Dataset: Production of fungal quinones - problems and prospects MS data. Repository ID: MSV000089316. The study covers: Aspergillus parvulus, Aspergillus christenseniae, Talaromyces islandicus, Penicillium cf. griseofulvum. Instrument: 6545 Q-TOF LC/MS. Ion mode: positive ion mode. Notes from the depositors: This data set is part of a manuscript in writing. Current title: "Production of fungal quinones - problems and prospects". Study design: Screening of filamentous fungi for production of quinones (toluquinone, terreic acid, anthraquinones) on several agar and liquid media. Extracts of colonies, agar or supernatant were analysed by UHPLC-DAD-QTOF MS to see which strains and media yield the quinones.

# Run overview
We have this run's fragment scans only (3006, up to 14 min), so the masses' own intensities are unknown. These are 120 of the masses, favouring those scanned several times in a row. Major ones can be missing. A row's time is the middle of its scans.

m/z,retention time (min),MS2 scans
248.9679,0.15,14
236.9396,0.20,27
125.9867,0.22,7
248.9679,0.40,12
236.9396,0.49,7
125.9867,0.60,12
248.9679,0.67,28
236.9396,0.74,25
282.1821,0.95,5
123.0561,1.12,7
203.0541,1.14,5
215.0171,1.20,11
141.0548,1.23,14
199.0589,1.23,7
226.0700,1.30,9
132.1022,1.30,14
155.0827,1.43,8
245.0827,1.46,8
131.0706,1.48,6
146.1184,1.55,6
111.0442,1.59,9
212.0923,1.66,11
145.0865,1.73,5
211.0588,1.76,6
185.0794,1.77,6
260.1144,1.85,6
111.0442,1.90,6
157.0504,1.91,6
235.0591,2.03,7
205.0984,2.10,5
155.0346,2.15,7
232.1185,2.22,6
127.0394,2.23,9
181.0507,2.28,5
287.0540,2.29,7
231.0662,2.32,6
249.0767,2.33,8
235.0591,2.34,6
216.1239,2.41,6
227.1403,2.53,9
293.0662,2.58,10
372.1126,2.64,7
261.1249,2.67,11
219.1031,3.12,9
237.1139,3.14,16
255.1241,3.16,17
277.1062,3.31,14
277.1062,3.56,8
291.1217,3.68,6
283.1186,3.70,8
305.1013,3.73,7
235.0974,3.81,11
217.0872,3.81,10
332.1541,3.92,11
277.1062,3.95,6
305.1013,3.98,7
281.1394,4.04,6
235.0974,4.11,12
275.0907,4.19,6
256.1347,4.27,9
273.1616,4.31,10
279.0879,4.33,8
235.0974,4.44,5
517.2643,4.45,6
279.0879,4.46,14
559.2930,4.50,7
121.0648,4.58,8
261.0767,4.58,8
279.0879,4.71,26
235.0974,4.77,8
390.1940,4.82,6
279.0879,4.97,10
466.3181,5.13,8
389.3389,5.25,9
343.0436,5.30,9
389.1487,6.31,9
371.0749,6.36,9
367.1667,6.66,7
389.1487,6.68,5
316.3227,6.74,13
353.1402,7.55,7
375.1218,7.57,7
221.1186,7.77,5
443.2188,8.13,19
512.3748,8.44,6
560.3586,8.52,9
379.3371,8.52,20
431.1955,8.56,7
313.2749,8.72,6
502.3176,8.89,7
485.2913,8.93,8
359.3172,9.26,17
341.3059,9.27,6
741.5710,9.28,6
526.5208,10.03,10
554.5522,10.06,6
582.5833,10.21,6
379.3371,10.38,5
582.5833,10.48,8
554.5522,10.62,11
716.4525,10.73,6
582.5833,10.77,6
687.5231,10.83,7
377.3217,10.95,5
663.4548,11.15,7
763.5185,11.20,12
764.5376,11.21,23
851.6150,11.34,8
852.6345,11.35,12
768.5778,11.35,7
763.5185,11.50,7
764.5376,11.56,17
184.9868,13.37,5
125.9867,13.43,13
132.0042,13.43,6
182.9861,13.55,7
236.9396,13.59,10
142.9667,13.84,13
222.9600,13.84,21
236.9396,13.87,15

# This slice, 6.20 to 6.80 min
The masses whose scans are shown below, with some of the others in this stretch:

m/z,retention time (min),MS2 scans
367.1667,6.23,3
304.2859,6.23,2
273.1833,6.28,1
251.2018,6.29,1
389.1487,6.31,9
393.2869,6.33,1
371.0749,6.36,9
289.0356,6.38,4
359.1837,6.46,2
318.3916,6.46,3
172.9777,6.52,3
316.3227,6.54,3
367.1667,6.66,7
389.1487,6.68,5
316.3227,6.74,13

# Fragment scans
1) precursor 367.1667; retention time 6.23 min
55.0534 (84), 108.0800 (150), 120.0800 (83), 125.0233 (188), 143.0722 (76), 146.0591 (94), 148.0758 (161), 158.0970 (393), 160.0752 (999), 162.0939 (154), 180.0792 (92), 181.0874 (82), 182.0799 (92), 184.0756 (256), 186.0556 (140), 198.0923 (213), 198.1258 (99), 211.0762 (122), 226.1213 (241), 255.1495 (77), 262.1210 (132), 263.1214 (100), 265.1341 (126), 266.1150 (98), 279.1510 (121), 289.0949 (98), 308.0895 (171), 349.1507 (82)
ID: Likely formula C21H22N2O4 ([M+H]+, ion C21H23N2O4+). Estimated probability 0.85.
Assigned peaks: 55.0534: C4H7+ | 108.0800: C7H10N+ | 120.0800: C8H10N+ | 125.0233: C6H5O3+ | 146.0591: C9H8NO+ | 148.0758: C9H10NO+ | 160.0752: C10H10NO+ | 180.0792: C13H10N+ | 182.0799: C9H12NO3+ | 184.0756: C12H10NO+ | 198.1258: C14H16N+ | 226.1213: C15H16NO+ | 255.1495: C16H19N2O+ | 262.1210: C18H16NO+ | 265.1341: C17H17N2O+ | 266.1150: C17H16NO2+ | 289.0949: C18H13N2O2+ | 308.0895: C18H14NO4+ (loss of C3H9N)

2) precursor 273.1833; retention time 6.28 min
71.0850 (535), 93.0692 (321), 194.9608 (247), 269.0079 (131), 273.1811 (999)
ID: Likely formula C16H26O2 ([M+Na]+, ion C16H26NaO2+). Another ion of the same compound would help confirm this. Estimated probability 0.93.
Assigned peaks: 71.0850: C5H11+ | 93.0692: C7H9+ | 273.1811: precursor

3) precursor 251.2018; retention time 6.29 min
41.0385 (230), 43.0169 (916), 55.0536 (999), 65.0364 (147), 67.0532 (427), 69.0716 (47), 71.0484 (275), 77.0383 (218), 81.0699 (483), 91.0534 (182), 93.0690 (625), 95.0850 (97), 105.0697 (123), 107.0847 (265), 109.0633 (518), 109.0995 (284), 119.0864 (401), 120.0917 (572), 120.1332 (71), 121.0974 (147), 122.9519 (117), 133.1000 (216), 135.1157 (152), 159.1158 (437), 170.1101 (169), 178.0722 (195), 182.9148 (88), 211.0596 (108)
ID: Appears at about the same time as scan 2, and together they fit one molecule, C16H26O2, as [M+Na]+ there and [M+H]+ here. The ion is then C16H27O2+.
Assigned peaks: 41.0385: C3H5+ | 43.0169: C2H3O+ | 55.0536: C4H7+ | 67.0532: C5H7+ | 71.0484: C4H7O+ | 77.0383: C6H5+ | 81.0699: C6H9+ | 91.0534: C7H7+ | 93.0690: C7H9+ | 95.0850: C7H11+ | 105.0697: C8H9+ | 107.0847: C8H11+ | 109.0633: C7H9O+ | 133.1000: C10H13+ | 135.1157: C10H15+
Candidates for C16H26O2 [M+H]+, with the chance of each: Sclareolide, CC1(C)CCCC2(C)C1CCC1(C)OC(=O)CC12: 0.48 | none of these: 0.52

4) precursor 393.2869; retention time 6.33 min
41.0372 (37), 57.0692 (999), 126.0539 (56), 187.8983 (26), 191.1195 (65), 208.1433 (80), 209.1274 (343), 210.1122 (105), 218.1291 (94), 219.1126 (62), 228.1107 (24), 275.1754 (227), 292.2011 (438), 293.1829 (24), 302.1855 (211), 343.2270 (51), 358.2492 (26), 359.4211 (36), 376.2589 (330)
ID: Likely CC(C)(C)C(=O)Nc1cc(NC(=O)C(C)(C)C)cc(NC(=O)C(C)(C)C)c1 (C21H33N3O3, [M+NH4]+). Estimated probability 0.71.
Assigned peaks: 57.0692: C4H9+ | 126.0539: C6H8NO2+ | 208.1433: C11H18N3O+ | 209.1274: C11H17N2O2+ | 210.1122: C11H16NO3+ | 219.1126: C12H15N2O2+ | 275.1754: C16H23N2O2+ | 292.2011: C16H26N3O2+ | 302.1855: C19H26O3+• | 376.2589: C21H34N3O3+ (loss of NH3)
Candidates for C21H33N3O3 [M+NH4]+, with the chance of each: CC(C)(C)C(=O)Nc1cc(NC(=O)C(C)(C)C)cc(NC(=O)C(C)(C)C)c1: 0.71 | CC(C)(C)C(=O)Nc1cccc(NC(=O)C(C)(C)C)c1NC(=O)C(C)(C)C: 0.04 | none of these: 0.25

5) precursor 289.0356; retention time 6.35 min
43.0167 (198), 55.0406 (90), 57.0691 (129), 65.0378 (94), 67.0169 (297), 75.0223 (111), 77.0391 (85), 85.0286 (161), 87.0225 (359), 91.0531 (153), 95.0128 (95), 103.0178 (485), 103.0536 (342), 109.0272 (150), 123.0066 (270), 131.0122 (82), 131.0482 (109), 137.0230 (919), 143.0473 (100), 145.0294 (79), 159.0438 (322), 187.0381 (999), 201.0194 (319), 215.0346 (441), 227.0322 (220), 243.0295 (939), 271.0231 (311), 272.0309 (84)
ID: Likely formula C14H8O7 ([M+H]+, ion C14H9O7+). Estimated probability 0.96.
Assigned peaks: 43.0167: C2H3O+ | 67.0169: C4H3O+ | 77.0391: C6H5+ | 95.0128: C5H3O2+ | 109.0272: C6H5O2+ | 137.0230: C7H5O3+ | 159.0438: C10H7O2+ | 187.0381: C11H7O3+ | 227.0322: C13H7O4+ (loss of CH2O3)
Candidates for C14H8O7 [M+H]+, with the chance of each: Cc1cc(=O)c2c(O)c3c(=O)oc(C(=O)O)cc3cc2o1 (in silico): 0.10 | O=C(O)c1c(O)c(O)cc2oc3cccc(O)c3c(=O)c12 (in silico): 0.03 | none of these: 0.87

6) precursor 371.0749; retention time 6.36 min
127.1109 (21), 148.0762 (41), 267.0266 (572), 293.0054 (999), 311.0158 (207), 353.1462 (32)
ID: Likely formula C17H16O8 ([M+Na]+, ion C17H16NaO8+). This scan alone may not settle the call. Estimated probability 0.76.
Assigned peaks: 311.0158: C14H8NaO7+ (loss of C3H8O)

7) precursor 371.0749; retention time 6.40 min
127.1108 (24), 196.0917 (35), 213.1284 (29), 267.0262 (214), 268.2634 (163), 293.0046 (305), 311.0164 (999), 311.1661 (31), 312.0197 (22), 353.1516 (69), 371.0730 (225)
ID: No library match. Ranked ion formulas (unconfirmed): C12H20O11P+ 0.43; C15H19N2O5S2+ 0.09.

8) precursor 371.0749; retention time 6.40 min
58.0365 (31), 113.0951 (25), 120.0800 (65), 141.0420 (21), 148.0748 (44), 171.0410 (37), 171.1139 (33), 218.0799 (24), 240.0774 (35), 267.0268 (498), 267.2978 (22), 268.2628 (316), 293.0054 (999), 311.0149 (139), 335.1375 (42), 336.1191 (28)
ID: Likely formula C17H16O8 ([M+Na]+, ion C17H16NaO8+). This scan alone may not settle the call. Estimated probability 0.76.
Assigned peaks: 311.0149: C14H8NaO7+ (loss of C3H8O)

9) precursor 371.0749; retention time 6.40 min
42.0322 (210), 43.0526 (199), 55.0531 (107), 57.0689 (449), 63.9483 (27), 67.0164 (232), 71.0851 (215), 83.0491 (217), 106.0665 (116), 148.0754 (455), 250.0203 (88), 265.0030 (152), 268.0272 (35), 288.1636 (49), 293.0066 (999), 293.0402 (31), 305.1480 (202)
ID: Ion formula probably C17H16NaO8+. This scan alone may not settle the call.

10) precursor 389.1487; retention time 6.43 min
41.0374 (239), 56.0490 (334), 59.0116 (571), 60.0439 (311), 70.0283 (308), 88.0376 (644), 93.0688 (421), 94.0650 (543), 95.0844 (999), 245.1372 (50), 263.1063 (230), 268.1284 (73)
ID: Comes out with scan 1, and the two masses fit one molecule, C21H22N2O4, as [M+H]+ there and [M+Na]+ here. So this ion is probably C21H22N2NaO4+.
Assigned peaks: 41.0374: C3H5+ | 56.0490: C3H6N+ | 59.0116: C2H3O2+ | 60.0439: C2H6NO+ | 70.0283: C3H4NO+ | 93.0688: C7H9+ | 94.0650: C6H8N+ | 95.0844: C7H11+ | 263.1063: C18H15O2+ | 268.1284: C15H19NNaO2+

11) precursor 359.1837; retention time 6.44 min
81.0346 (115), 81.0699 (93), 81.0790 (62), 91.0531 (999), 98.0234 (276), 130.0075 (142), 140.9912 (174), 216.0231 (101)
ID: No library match. Formula: undetermined. Low-mass fragments fit 98.0234 C4H4NO2+, 91.0531 C7H7+, 81.0699 C6H9+.

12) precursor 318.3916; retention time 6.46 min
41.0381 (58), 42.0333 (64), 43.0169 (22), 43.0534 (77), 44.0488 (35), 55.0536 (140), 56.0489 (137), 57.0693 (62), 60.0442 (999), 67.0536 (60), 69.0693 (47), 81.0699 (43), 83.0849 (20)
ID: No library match. Formula: undetermined. Low-mass fragments fit 67.0536 C5H7+, 60.0442 C2H6NO+, 57.0693 C4H9+, 56.0489 C3H6N+, 55.0536 C4H7+, 43.0534 C3H7+, 42.0333 C2H4N+, 41.0381 C3H5+.

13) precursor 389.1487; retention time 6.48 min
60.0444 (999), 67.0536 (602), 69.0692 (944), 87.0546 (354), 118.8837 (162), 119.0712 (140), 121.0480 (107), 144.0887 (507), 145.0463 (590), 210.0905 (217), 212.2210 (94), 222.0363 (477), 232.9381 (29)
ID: This mass peaks at the same time as that of scan 1, and the two masses fit one molecule, C21H22N2O4, as [M+H]+ there and [M+Na]+ here. That would make the ion C21H22N2NaO4+.
Assigned peaks: 60.0444: C2H6NO+ | 67.0536: C5H7+ | 69.0692: C5H9+ | 87.0546: C3H7N2O+ | 121.0480: C4H9O4+ | 145.0463: C4H10NaO4+ | 210.0905: C14H12NO+

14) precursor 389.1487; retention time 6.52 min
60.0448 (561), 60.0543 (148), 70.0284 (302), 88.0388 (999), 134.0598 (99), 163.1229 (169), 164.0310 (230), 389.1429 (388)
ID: This mass peaks at the same time as that of scan 1, and the two masses fit one molecule, C21H22N2O4, as [M+H]+ there and [M+Na]+ here. That would make the ion C21H22N2NaO4+.
Assigned peaks: 60.0448: C2H6NO+ | 70.0284: C3H4NO+ | 88.0388: C3H6NO2+ | 134.0598: C8H8NO+ | 163.1229: C10H15N2+ | 164.0310: C6H7NNaO3+ | 389.1429: precursor

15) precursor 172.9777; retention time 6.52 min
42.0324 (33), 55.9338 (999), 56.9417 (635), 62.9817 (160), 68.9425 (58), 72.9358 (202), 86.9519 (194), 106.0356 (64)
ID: Likely inorganic or metal-containing ion. Estimated probability 0.80.

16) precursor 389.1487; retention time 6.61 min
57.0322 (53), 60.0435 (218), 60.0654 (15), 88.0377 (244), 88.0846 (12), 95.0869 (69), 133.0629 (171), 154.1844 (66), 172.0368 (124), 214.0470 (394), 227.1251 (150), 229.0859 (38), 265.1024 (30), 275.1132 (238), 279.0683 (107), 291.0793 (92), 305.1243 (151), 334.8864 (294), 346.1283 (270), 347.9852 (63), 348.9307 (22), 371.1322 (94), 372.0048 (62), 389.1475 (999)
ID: Likely formula C21H22N2O4 ([M+Na]+, ion C21H22N2NaO4+). Estimated probability 0.91. Likely class: Isoindoles and derivatives. Another ion of the same compound would help confirm this.
Assigned peaks: 57.0322: C3H5O+ | 60.0435: C2H6NO+ | 133.0629: C7H10NaO+ | 172.0368: C8H7NNaO2+ | 214.0470: C10H9NNaO3+ | 229.0859: C14H13O3+ | 275.1132: C16H16N2NaO+ | 305.1243: C17H18N2NaO2+ (loss of C4H4O2) | 389.1475: precursor

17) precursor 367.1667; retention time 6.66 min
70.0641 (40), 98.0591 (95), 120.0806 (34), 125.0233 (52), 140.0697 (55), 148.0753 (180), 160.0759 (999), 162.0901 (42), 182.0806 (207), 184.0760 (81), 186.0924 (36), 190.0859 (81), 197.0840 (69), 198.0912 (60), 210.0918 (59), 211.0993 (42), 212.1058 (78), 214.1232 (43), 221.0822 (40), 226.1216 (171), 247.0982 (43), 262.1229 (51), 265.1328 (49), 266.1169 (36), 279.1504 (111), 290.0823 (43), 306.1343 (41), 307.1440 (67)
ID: Comes out with scan 16, and the two masses fit one molecule, C21H22N2O4, as [M+Na]+ there and [M+H]+ here. The ion is then C21H23N2O4+.
Assigned peaks: 70.0641: C4H8N+ | 98.0591: C5H8NO+ | 125.0233: C6H5O3+ | 140.0697: C7H10NO2+ | 148.0753: C9H10NO+ | 160.0759: C10H10NO+ | 162.0901: C10H12NO+ | 182.0806: C9H12NO3+ | 184.0760: C12H10NO+ | 190.0859: C11H12NO2+ | 198.0912: C13H12NO+ | 210.0918: C14H12NO+ | 212.1058: C14H14NO+ | 214.1232: C14H16NO+ | 226.1216: C15H16NO+ | 262.1229: C18H16NO+ | 265.1328: C17H17N2O+ | 307.1440: C19H19N2O2+ (loss of C2H4O2)
Candidates for C21H22N2O4 [M+H]+, with the chance of each: Speradine a, CC(=O)C1=C(O)C2C3C4C(=O)N(C)c5cccc(c54)CC3C(C)(C)N2C1=O: 0.42 | none of these: 0.58

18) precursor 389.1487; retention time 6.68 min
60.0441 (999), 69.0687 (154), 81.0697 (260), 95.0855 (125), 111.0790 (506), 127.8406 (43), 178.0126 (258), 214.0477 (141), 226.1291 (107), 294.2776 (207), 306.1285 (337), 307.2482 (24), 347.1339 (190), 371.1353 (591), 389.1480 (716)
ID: Likely formula C21H22N2O4 ([M+Na]+, ion C21H22N2NaO4+). Another ion of the same compound would help confirm this. Estimated probability 0.78.
Assigned peaks: 60.0441: C2H6NO+ | 69.0687: C5H9+ | 81.0697: C6H9+ | 95.0855: C7H11+ | 111.0790: C7H11O+ | 347.1339: C19H20N2NaO3+ (loss of C2H2O) | 371.1353: C21H20N2NaO3+ (loss of H2O) | 389.1480: precursor

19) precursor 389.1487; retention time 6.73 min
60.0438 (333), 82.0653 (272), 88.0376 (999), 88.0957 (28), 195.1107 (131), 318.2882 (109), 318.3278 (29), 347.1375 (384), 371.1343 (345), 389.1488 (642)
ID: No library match. Formula: undetermined. Mass differences fit H2O to 371.1343. Low-mass fragments fit 82.0653 C5H8N+, 60.0438 C2H6NO+.

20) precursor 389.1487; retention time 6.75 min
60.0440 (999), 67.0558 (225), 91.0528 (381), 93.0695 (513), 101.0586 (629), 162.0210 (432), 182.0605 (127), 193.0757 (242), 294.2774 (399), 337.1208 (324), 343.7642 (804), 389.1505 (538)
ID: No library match. Formula: undetermined. Low-mass fragments fit 93.0695 C7H9+, 60.0440 C2H6NO+.

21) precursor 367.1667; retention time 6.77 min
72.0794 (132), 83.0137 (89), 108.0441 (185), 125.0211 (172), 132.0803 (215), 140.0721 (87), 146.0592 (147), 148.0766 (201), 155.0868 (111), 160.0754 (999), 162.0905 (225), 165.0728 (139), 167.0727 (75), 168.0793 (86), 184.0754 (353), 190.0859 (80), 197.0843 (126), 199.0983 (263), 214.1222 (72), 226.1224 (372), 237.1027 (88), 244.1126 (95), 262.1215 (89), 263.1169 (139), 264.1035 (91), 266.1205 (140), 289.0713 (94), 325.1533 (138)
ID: Elutes with scan 16, and together they fit one molecule, C21H22N2O4, as [M+Na]+ there and [M+H]+ here. Going by this scan only: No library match. Formula: undetermined. Mass differences fit C2H2O to 325.1533. Low-mass fragments fit 132.0803 C9H10N+, 72.0794 C4H10N+.

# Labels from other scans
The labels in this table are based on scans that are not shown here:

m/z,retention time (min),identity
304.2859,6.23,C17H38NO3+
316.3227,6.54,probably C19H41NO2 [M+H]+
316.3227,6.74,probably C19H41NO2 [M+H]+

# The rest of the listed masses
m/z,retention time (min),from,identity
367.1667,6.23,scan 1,probably C21H22N2O4 [M+H]+
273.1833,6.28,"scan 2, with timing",probably [M+Na]+ of the molecule that gives 251.2018 (C16H26O2)
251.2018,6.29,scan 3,probably C16H26O2 [M+H]+
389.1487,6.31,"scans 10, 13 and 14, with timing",probably [M+Na]+ of the molecule that gives 367.1667 (C21H22N2O4)
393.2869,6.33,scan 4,"likely CC(C)(C)C(=O)Nc1cc(NC(=O)C(C)(C)C)cc(NC(=O)C(C)(C)C)c1, C21H33N3O3 [M+NH4]+, usually a lab contaminant"
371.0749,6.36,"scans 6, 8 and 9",probably C17H16O8 [M+Na]+
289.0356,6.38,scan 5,probably C14H8O7 [M+H]+
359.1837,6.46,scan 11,unknown
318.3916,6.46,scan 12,unknown
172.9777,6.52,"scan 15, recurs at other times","probably an inorganic or metal-containing ion (perhaps background, or a peak's tail)"
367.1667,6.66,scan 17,probably C21H22N2O4 [M+H]+
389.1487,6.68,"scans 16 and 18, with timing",probably [M+Na]+ of the molecule that gives 367.1667 (C21H22N2O4)

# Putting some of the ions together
- At 6.23 min, 2 masses probably come from one molecule, C21H22N2O4: 367.1667 [M+H]+ and 389.1487 [M+Na]+.
- At 6.29 min, 2 masses probably come from one molecule, C16H26O2: 251.2018 [M+H]+ and 273.1833 [M+Na]+.
- At 6.66 min, 2 masses probably come from one molecule, C21H22N2O4: 367.1667 [M+H]+ and 389.1487 [M+Na]+.